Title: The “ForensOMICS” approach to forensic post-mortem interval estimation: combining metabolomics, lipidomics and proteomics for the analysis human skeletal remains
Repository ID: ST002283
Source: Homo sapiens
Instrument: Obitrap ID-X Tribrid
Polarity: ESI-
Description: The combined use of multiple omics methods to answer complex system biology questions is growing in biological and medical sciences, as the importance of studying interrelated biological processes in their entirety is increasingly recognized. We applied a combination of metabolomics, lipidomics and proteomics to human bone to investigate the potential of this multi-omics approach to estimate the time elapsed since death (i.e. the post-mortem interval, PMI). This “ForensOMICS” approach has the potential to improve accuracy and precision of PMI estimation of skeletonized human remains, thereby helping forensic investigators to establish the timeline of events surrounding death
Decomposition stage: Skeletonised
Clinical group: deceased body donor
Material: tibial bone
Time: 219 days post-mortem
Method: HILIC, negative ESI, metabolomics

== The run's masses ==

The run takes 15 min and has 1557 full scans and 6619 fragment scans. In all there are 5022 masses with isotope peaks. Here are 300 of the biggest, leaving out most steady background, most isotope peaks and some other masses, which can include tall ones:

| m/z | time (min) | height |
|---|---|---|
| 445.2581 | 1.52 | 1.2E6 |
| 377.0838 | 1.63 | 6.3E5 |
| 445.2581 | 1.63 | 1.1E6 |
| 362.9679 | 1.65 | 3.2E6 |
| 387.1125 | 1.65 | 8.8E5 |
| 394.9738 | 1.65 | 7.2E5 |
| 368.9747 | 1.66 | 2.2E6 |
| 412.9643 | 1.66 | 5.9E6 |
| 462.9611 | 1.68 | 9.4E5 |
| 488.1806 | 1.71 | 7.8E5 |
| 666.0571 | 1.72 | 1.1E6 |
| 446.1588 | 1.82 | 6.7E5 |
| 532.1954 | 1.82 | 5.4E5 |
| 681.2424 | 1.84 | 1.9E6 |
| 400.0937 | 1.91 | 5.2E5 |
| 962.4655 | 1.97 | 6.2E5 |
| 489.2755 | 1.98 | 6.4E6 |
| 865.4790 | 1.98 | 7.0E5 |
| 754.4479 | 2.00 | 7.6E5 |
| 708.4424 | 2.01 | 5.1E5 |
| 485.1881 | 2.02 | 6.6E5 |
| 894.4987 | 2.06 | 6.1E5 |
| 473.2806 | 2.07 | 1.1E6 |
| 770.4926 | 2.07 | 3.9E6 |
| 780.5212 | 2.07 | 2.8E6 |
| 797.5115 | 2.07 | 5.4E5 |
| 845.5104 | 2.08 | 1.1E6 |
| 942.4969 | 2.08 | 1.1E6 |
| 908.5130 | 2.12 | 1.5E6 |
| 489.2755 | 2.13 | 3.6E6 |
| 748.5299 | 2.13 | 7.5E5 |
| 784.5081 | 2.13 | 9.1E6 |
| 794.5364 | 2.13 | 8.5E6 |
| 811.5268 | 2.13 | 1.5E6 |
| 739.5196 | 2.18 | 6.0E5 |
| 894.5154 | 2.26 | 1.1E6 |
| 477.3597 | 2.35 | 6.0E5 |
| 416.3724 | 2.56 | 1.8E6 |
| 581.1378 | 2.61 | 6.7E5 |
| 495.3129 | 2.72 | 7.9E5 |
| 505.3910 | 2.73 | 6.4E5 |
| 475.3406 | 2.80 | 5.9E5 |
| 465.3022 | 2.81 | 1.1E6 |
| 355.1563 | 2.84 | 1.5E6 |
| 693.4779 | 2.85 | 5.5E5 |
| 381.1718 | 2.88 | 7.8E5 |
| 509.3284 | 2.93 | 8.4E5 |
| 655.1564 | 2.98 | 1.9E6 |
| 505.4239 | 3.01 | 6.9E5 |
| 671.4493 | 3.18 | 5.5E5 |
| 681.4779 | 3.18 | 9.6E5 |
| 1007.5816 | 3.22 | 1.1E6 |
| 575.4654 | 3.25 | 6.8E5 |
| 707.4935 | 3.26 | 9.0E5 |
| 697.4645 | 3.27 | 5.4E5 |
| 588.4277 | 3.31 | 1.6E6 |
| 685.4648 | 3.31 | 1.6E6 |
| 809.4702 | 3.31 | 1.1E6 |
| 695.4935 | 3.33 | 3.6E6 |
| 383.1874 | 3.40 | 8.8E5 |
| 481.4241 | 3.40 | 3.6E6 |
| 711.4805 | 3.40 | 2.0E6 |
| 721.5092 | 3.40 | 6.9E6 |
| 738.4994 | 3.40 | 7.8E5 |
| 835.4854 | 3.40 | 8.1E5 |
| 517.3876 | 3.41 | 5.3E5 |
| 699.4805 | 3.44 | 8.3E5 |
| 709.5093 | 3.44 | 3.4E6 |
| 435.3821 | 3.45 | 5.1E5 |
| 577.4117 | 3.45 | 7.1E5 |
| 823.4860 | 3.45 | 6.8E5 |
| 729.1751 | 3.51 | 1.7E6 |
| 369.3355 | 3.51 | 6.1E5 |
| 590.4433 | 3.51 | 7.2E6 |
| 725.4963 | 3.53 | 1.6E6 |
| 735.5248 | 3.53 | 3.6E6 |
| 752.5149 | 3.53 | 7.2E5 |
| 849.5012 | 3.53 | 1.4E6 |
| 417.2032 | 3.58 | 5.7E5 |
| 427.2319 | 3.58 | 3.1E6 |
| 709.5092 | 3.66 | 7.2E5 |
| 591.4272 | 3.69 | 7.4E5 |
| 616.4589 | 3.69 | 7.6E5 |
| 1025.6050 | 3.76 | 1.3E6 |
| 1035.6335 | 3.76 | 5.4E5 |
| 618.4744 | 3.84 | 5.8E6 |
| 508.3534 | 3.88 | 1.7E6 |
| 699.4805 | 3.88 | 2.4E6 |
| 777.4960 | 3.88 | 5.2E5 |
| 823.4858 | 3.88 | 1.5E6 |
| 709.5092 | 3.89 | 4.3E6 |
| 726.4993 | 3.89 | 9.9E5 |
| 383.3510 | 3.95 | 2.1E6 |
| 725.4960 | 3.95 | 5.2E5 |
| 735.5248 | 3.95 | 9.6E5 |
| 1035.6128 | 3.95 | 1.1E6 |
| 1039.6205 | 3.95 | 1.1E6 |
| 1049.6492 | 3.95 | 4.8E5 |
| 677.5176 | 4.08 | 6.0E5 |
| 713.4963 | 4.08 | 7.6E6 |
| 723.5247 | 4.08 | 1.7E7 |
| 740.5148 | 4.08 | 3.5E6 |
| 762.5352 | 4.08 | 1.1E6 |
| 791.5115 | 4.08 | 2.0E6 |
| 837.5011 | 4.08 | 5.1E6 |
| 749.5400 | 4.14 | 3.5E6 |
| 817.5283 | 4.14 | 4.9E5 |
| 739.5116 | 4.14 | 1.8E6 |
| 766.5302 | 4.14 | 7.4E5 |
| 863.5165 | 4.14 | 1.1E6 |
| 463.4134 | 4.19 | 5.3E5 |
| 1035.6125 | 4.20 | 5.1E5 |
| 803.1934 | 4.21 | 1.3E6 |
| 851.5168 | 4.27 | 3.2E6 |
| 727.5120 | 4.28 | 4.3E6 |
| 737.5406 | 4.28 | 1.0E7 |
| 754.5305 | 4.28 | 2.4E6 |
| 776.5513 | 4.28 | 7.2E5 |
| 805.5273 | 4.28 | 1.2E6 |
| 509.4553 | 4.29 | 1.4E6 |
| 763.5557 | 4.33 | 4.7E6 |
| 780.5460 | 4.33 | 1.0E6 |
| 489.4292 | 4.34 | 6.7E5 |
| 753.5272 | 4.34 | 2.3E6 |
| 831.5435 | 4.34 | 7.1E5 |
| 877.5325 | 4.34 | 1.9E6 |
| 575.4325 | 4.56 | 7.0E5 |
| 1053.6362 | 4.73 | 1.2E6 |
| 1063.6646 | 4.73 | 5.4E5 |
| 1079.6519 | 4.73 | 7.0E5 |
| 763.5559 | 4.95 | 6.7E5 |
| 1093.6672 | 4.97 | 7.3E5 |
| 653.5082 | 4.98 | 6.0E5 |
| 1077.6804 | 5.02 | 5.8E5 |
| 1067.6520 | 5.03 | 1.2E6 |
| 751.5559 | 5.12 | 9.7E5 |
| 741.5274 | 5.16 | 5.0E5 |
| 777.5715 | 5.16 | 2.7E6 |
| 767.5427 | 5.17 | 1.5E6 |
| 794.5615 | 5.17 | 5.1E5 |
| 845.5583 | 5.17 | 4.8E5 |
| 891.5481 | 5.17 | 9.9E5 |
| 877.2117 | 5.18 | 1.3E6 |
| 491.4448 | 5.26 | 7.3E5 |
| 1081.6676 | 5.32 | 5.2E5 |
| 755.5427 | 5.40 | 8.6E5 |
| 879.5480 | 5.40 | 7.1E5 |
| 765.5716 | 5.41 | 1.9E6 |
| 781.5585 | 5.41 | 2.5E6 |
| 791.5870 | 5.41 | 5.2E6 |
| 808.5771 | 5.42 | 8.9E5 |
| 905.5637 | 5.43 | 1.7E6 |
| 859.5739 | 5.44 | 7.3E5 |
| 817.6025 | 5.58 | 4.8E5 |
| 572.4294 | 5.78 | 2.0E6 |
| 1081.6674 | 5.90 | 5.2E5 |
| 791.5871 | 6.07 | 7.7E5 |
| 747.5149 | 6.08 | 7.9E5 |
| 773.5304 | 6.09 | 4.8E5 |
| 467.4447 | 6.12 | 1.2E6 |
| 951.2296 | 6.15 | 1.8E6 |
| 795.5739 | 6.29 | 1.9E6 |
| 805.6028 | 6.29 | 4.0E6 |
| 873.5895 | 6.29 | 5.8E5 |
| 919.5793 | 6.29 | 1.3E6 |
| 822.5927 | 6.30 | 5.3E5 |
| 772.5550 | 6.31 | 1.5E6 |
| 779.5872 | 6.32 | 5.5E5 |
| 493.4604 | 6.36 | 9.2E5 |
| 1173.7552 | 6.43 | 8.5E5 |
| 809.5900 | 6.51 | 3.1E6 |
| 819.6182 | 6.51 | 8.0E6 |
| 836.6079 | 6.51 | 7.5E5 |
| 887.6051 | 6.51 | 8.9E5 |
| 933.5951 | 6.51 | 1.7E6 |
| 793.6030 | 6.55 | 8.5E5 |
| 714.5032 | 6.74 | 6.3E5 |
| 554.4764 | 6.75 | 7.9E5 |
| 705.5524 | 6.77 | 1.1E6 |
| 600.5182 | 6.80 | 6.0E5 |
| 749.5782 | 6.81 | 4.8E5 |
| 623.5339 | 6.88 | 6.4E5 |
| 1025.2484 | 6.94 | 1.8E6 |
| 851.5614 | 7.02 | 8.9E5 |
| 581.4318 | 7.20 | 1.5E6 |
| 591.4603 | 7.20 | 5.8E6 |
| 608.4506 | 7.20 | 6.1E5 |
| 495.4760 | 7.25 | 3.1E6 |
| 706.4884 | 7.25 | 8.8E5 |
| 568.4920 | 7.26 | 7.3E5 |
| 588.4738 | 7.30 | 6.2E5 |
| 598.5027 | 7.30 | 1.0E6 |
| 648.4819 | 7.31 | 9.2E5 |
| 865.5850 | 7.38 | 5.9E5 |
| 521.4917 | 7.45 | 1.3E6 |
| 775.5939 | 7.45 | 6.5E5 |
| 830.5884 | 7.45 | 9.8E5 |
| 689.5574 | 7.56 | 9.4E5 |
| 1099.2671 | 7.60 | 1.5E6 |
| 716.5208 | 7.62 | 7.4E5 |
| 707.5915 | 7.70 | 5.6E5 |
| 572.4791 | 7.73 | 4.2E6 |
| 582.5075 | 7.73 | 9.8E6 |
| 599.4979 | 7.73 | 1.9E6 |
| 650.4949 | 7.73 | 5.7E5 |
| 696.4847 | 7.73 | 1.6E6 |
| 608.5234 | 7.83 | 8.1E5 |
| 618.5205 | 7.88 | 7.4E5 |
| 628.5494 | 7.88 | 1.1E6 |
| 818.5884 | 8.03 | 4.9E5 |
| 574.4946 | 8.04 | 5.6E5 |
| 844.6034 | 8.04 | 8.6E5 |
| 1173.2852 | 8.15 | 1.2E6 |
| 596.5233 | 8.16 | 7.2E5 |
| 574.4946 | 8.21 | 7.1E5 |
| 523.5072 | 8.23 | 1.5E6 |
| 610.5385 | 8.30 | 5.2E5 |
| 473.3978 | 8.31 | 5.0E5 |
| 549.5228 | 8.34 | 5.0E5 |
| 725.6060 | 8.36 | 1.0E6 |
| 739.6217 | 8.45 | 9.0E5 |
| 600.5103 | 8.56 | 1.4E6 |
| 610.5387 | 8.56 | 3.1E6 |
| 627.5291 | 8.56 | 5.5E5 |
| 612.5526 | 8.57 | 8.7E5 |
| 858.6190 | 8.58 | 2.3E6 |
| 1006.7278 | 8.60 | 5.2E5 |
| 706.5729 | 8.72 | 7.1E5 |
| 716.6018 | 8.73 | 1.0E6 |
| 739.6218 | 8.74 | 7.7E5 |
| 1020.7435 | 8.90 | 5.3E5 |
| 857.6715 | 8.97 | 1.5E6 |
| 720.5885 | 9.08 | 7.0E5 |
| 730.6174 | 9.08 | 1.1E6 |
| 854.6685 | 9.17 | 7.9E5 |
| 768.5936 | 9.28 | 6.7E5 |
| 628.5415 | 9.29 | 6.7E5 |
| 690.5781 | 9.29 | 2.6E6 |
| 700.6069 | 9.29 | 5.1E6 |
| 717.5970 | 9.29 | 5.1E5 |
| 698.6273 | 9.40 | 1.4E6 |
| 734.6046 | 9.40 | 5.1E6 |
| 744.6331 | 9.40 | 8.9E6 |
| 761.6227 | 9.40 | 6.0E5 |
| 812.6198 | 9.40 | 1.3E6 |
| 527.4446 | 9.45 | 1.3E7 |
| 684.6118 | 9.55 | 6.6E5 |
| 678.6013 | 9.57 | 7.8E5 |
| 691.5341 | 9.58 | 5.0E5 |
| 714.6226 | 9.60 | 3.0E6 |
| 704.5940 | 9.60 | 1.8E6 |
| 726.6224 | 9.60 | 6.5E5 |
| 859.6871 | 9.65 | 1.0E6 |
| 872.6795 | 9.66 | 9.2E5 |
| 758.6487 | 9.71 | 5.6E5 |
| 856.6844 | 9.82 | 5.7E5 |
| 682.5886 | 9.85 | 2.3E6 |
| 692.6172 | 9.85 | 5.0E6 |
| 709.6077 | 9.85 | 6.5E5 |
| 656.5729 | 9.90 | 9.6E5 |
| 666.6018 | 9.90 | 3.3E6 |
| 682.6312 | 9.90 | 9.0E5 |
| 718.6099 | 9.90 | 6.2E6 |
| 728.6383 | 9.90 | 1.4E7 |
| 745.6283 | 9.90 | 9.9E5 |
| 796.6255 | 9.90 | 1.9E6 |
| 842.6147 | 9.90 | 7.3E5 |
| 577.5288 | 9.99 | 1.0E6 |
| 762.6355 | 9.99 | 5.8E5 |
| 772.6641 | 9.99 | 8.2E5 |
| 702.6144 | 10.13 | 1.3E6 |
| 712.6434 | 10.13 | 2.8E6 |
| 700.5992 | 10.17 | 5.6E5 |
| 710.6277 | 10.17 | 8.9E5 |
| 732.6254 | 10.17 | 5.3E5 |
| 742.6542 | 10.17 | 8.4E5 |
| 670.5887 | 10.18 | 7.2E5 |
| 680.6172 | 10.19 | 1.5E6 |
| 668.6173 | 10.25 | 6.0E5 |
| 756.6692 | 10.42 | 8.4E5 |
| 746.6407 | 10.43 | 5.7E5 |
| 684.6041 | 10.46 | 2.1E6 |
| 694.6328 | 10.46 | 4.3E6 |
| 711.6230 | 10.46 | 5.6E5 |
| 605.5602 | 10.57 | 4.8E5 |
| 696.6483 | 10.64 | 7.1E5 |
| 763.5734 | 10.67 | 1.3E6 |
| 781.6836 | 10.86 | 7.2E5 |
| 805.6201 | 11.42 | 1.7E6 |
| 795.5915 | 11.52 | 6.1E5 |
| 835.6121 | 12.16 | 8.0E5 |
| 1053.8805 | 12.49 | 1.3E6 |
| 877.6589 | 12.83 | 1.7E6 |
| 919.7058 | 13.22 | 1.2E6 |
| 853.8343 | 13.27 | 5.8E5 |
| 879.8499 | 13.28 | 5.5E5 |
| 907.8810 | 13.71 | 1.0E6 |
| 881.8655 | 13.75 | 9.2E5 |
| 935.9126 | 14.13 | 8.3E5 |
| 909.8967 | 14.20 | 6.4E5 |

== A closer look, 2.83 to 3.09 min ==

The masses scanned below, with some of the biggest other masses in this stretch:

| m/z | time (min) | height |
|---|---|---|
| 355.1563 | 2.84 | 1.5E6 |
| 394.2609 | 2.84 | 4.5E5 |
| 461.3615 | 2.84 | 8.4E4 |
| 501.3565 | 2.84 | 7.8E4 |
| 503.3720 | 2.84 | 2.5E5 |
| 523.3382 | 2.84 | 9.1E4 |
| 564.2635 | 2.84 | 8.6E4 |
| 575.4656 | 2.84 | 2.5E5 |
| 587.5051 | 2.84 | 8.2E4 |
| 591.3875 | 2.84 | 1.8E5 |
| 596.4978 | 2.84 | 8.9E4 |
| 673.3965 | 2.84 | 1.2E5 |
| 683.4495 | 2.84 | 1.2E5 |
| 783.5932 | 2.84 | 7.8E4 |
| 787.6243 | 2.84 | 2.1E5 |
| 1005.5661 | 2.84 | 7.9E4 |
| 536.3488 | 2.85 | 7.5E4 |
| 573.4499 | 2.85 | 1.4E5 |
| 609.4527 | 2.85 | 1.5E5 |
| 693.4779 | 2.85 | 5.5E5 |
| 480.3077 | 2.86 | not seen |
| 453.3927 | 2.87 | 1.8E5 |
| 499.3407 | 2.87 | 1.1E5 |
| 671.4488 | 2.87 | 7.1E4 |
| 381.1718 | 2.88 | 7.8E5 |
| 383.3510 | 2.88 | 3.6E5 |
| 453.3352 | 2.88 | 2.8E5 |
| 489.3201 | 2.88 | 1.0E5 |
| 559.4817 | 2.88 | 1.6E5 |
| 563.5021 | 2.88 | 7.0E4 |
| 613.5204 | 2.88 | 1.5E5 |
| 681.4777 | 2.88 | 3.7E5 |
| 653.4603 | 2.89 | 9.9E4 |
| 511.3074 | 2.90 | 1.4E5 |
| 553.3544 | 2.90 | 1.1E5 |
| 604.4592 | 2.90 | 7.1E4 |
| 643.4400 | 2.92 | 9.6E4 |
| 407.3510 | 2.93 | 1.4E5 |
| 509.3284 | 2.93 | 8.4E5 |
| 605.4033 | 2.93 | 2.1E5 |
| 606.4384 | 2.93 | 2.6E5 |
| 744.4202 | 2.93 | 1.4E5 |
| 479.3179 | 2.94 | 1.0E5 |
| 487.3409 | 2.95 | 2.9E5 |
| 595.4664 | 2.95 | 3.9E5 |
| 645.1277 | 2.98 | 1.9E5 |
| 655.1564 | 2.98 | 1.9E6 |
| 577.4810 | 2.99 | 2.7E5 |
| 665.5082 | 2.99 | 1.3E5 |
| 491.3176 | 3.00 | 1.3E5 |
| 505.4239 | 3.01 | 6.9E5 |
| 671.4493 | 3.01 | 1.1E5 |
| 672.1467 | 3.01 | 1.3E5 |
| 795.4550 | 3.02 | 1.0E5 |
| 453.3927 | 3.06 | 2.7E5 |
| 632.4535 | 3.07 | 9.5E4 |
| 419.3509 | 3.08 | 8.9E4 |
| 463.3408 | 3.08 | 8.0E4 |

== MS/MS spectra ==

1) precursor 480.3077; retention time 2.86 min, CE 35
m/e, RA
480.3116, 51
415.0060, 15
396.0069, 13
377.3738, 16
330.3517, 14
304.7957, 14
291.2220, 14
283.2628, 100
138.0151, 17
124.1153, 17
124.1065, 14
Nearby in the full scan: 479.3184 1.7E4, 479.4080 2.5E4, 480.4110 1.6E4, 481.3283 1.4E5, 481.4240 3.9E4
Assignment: Tentatively the lipid LPE 18:0 (C23H48NO7P, [M-H]-).

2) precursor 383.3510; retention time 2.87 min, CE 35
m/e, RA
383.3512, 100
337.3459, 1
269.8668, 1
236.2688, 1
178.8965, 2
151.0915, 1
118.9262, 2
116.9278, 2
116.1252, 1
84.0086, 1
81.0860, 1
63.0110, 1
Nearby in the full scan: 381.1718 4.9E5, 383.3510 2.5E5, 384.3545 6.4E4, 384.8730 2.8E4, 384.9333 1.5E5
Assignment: Ion formula C24H47O3-; adduct and structure open. A better scan would help confirm this.

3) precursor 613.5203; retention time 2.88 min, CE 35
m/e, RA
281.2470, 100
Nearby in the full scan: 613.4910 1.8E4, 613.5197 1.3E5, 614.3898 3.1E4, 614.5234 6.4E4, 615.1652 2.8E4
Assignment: Ion formula probably C40H69O4-. A better scan would help confirm this.
Peak assignments: 281.2470 C18H33O2-

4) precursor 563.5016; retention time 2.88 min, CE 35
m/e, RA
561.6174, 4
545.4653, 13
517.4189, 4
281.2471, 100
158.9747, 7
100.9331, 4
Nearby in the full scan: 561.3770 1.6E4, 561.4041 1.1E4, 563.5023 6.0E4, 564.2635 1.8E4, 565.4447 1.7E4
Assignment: Ion formula C36H67O4-; adduct and structure open. A better scan would help confirm this.
Peak assignments: 281.2471 C18H33O2-

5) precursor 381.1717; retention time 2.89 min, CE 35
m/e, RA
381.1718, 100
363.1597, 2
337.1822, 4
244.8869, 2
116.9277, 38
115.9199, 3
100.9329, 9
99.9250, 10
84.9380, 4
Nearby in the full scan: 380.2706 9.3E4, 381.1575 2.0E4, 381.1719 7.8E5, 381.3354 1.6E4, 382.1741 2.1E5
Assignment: Likely chromium adduct ion: CrC18H33O5-.

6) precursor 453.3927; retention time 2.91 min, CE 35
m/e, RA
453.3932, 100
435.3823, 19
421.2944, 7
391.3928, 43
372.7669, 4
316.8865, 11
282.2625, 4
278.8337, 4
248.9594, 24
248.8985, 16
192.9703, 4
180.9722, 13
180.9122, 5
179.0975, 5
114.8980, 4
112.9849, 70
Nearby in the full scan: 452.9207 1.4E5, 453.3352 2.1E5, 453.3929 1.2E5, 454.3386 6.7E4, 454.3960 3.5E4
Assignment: Ion C28H53O4-, likely [M-H]- of C28H54O4; structure open. The spectrum may be mixed.

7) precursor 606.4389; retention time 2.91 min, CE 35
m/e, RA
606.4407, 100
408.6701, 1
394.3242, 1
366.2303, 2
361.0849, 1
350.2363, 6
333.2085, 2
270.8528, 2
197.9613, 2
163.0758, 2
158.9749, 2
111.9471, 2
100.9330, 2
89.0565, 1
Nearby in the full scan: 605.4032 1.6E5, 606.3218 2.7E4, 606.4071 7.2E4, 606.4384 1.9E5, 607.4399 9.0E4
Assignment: Candidate ion formulas, none certain: C32H64NO7S- 0.11. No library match.

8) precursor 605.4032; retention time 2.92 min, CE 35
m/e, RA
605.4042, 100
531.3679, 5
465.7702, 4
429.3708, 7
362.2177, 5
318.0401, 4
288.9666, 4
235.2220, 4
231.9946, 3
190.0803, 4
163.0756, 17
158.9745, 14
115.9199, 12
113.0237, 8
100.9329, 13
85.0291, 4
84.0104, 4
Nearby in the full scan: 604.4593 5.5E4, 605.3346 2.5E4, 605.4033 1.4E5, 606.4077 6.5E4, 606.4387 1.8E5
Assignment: Ion formula probably C35H57O8-. A better scan would help confirm this.

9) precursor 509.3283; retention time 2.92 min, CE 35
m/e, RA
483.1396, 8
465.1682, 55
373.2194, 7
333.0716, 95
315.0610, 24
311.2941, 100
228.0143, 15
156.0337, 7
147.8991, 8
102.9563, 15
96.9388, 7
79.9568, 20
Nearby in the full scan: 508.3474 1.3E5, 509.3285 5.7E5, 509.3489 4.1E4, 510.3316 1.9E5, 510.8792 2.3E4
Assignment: Ion formula C30H46NaO5-; adduct and structure open. This ion alone may not settle the call. Much of the strong signal is not assigned to this ion.

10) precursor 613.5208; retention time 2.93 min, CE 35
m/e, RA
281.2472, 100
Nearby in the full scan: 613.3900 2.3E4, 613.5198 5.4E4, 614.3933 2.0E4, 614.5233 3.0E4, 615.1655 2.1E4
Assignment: Ion formula probably C40H69O4-.
Peak assignments: 281.2472 C18H33O2-

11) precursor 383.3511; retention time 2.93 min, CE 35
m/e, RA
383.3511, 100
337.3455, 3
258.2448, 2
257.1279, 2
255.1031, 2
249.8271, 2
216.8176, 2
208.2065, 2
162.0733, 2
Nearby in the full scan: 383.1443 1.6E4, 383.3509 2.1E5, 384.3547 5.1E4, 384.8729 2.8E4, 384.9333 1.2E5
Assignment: Ion formula C24H47O3-; adduct and structure open. A better scan would help confirm this.

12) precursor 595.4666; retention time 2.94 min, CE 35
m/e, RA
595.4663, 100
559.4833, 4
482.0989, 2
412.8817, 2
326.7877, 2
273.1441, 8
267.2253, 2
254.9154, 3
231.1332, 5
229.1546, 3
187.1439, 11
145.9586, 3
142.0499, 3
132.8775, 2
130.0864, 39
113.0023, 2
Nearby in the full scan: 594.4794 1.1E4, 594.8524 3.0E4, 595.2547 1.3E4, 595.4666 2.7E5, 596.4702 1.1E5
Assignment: Ion C34H63N2O6-, likely [M-H]- of C34H64N2O6; structure open.
Peak assignments: 130.0864 C6H12NO2- | 142.0499 C6H8NO3- | 187.1439 C9H19N2O2- | 229.1546 C11H21N2O3- | 231.1332 C10H19N2O4- | 273.1441 C12H21N2O5- | 595.4663 C34H63N2O6- (precursor)

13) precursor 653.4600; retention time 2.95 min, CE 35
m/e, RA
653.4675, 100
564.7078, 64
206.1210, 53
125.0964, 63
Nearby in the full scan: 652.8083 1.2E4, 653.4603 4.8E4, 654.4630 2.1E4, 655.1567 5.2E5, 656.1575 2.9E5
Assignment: Ion formula C37H65O9-; adduct and structure open. A better scan would help confirm this.

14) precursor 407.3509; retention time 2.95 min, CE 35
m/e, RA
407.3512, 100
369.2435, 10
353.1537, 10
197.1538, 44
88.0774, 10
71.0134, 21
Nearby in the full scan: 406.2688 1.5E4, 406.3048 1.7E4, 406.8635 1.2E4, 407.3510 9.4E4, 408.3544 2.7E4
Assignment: Ion formula probably C26H47O3-. This ion alone may not settle the call.
Peak assignments: 71.0134 C3H3O2- | 197.1538 C12H21O2- | 407.3512 C26H47O3- (precursor)

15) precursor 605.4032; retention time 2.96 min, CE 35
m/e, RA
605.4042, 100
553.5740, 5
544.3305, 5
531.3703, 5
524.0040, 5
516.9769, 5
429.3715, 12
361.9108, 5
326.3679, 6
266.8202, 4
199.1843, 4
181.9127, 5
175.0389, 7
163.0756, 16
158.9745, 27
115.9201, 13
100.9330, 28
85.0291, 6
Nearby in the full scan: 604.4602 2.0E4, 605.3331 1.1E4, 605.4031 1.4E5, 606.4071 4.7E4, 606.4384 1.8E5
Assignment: Ion formula probably C35H57O8-. A better scan would help confirm this.

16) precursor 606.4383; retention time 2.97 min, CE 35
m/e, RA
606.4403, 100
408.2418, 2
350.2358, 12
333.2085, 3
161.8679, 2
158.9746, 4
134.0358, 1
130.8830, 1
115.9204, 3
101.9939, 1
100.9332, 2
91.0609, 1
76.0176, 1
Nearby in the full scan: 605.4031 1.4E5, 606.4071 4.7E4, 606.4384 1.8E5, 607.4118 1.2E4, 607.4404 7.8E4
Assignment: Candidate ion formulas, none certain: C32H64NO7S- 0.16. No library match.

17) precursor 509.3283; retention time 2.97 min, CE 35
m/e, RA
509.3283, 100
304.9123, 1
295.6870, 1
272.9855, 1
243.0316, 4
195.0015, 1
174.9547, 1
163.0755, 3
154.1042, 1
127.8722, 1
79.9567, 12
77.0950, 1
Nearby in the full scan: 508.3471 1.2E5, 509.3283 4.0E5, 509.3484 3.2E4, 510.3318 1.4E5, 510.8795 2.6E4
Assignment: Ion formula C30H46NaO5-; adduct and structure open. This ion alone may not settle the call.

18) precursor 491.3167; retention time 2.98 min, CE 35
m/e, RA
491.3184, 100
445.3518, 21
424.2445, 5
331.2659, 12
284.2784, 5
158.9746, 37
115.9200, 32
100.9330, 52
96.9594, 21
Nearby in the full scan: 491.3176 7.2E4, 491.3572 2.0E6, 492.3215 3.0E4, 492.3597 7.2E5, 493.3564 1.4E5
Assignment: Ion formula probably C29H47O4S-. This ion alone may not settle the call. The spectrum may be mixed.

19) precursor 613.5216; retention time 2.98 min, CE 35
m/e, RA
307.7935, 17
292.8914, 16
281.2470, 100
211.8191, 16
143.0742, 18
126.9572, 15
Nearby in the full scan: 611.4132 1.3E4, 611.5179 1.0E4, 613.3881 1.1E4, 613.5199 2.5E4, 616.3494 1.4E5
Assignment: Ion formula probably C40H69O4-. A better scan would help confirm this.
Peak assignments: 281.2470 C18H33O2-

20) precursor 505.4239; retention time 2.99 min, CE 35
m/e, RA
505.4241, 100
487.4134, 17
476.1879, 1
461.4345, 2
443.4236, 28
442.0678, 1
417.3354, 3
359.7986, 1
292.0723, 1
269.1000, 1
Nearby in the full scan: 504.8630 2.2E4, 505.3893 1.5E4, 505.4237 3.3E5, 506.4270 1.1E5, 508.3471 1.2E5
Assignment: Tentatively the lipid FA 32:3;O2 (C32H58O4, [M-H]-).
Peak assignments: 417.3354 C27H45O3- (C5H12O lost) | 443.4236 C31H55O- (CH2O3 lost) | 461.4345 C31H57O2- (CO2 lost) | 487.4134 C32H55O3- (H2O lost) | 505.4241 C32H57O4- (precursor)

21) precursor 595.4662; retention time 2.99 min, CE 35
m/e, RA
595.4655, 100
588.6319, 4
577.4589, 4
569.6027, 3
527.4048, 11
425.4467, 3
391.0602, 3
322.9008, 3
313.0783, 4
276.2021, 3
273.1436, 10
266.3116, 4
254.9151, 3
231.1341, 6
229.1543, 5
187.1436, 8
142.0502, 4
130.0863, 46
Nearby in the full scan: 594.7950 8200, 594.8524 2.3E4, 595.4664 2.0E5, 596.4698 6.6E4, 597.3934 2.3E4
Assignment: Ion C34H63N2O6-, likely [M-H]- of C34H64N2O6; structure open.
Peak assignments: 130.0863 C6H12NO2- | 142.0502 C6H8NO3- | 187.1436 C9H19N2O2- | 229.1543 C11H21N2O3- | 231.1341 C10H19N2O4- | 273.1436 C12H21N2O5- | 425.4467 C27H57N2O- (C7H6O5 lost) | 527.4048 C29H55N2O6- (C5H8 lost) | 577.4589 C34H61N2O5- (H2O lost) | 595.4655 C34H63N2O6- (precursor)

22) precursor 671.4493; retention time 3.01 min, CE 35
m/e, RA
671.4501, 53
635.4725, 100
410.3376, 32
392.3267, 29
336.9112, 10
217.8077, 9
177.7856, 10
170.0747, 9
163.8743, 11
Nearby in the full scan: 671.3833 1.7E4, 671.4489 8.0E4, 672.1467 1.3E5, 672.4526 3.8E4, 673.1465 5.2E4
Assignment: Ion formula probably C38H62F3O6-. This ion alone may not settle the call. Much of the strong signal is not assigned to this ion.

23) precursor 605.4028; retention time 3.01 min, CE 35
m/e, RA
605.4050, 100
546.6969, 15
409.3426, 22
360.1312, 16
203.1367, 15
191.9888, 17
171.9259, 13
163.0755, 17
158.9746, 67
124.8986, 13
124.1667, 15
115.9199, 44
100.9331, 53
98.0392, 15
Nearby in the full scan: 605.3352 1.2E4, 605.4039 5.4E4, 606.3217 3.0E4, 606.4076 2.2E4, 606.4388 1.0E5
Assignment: Ion formula probably C35H57O8-. A better scan would help confirm this. Much of the strong signal is not assigned to this ion.

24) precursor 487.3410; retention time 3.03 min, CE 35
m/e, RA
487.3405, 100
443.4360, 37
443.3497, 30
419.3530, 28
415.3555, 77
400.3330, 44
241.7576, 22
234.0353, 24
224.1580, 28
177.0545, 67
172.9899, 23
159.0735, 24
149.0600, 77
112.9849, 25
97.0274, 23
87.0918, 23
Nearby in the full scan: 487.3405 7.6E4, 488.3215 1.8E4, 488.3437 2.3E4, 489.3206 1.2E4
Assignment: Ion C30H47O5-, likely [M-H]- of C30H48O5; structure open. A better scan would help confirm this.
Peak assignments: 149.0600 C9H9O2- | 177.0545 C10H9O3- | 415.3555 C28H47O2- (C2O3 lost) | 443.3497 C29H47O3- (CO2 lost) | 487.3405 C30H47O5- (precursor)

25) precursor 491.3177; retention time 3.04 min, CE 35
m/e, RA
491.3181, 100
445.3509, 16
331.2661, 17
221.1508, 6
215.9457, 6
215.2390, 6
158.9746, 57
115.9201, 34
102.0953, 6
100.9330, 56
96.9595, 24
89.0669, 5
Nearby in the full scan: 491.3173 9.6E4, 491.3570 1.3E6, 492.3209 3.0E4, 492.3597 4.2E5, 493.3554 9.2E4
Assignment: Ion formula probably C29H47O4S-. This ion alone may not settle the call. The spectrum may be mixed.

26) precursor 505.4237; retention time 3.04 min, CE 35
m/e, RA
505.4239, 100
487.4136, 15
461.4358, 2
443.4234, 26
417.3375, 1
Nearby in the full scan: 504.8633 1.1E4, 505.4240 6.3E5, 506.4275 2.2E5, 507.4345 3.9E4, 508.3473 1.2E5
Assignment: Tentatively the lipid FA 32:3;O2 (C32H58O4, [M-H]-).
Peak assignments: 417.3375 C27H45O3- (C5H12O lost) | 443.4234 C31H55O- (CH2O3 lost) | 461.4358 C31H57O2- (CO2 lost) | 487.4136 C32H55O3- (H2O lost) | 505.4239 C32H57O4- (precursor)

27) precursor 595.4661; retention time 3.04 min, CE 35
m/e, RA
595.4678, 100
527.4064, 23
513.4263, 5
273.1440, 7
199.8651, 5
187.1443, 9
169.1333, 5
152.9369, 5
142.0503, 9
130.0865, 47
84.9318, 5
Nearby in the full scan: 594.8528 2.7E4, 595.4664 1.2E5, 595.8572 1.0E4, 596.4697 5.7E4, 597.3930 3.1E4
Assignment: Ion C34H63N2O6-, likely [M-H]- of C34H64N2O6; structure open.
Peak assignments: 130.0865 C6H12NO2- | 142.0503 C6H8NO3- | 169.1333 C9H17N2O- | 187.1443 C9H19N2O2- | 273.1440 C12H21N2O5- | 527.4064 C29H55N2O6- (C5H8 lost) | 595.4678 C34H63N2O6- (precursor)

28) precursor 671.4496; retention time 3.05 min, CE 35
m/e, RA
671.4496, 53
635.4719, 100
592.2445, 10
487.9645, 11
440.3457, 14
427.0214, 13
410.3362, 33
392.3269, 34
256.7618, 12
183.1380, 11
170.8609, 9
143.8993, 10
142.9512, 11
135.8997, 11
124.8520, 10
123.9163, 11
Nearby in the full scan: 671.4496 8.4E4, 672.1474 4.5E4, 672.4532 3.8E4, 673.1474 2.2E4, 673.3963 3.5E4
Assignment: Ion formula probably C38H62F3O6-. This ion alone may not settle the call. Much of the strong signal is not assigned to this ion.

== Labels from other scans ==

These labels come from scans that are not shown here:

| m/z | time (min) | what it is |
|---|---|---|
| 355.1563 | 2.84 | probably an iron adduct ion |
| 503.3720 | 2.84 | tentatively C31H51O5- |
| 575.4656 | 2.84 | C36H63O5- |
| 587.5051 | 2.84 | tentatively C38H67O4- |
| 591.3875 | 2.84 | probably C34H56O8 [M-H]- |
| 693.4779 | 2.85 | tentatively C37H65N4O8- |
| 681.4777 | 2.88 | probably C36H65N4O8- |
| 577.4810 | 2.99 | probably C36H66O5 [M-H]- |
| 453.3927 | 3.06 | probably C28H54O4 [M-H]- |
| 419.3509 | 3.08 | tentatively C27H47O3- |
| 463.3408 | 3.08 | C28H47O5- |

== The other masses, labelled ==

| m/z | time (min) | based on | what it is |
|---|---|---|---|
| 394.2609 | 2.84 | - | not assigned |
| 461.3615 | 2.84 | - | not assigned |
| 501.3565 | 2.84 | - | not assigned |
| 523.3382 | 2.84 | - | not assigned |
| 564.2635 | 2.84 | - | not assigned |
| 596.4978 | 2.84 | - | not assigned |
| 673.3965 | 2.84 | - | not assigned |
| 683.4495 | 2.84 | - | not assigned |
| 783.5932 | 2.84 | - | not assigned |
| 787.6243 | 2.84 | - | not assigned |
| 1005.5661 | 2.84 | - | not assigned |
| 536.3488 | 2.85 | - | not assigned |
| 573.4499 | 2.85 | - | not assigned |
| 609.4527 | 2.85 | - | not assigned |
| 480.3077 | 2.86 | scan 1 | tentatively LPE 18:0, C23H48NO7P [M-H]- (not in the survey scan, so doubtful) |
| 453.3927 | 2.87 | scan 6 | probably C28H54O4 [M-H]- (the spectrum may be mixed) |
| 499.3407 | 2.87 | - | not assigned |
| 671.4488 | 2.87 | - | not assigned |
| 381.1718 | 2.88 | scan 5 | probably a chromium adduct ion |
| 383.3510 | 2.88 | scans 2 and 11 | probably C24H47O3- |
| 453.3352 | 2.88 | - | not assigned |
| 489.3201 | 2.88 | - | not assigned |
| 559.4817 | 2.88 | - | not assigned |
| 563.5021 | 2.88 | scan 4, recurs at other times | probably C36H67O4- (perhaps background, or a peak's tail) |
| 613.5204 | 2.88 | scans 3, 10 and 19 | tentatively C40H69O4- |
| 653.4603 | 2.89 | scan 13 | probably C37H65O9- |
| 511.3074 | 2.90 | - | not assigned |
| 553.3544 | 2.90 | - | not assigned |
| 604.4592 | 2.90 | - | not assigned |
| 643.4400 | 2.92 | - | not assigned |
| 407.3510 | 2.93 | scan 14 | tentatively C26H47O3- |
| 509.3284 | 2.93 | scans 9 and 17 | probably C30H46NaO5- (the spectrum may be mixed) |
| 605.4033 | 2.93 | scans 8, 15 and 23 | tentatively C35H57O8- |
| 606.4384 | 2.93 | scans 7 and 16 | not assigned |
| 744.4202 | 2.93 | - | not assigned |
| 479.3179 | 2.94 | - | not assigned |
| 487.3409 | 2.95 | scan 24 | probably C30H48O5 [M-H]- |
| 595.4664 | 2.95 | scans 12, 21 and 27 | probably C34H64N2O6 [M-H]- |
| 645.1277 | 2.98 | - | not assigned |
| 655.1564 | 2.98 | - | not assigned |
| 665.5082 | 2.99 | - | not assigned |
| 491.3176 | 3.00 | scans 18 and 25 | tentatively C29H47O4S- (the spectrum may be mixed) |
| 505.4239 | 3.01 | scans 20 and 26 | tentatively FA 32:3;O2, C32H58O4 [M-H]- |
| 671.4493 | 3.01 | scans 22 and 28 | tentatively C38H62F3O6- (the spectrum may be mixed) |
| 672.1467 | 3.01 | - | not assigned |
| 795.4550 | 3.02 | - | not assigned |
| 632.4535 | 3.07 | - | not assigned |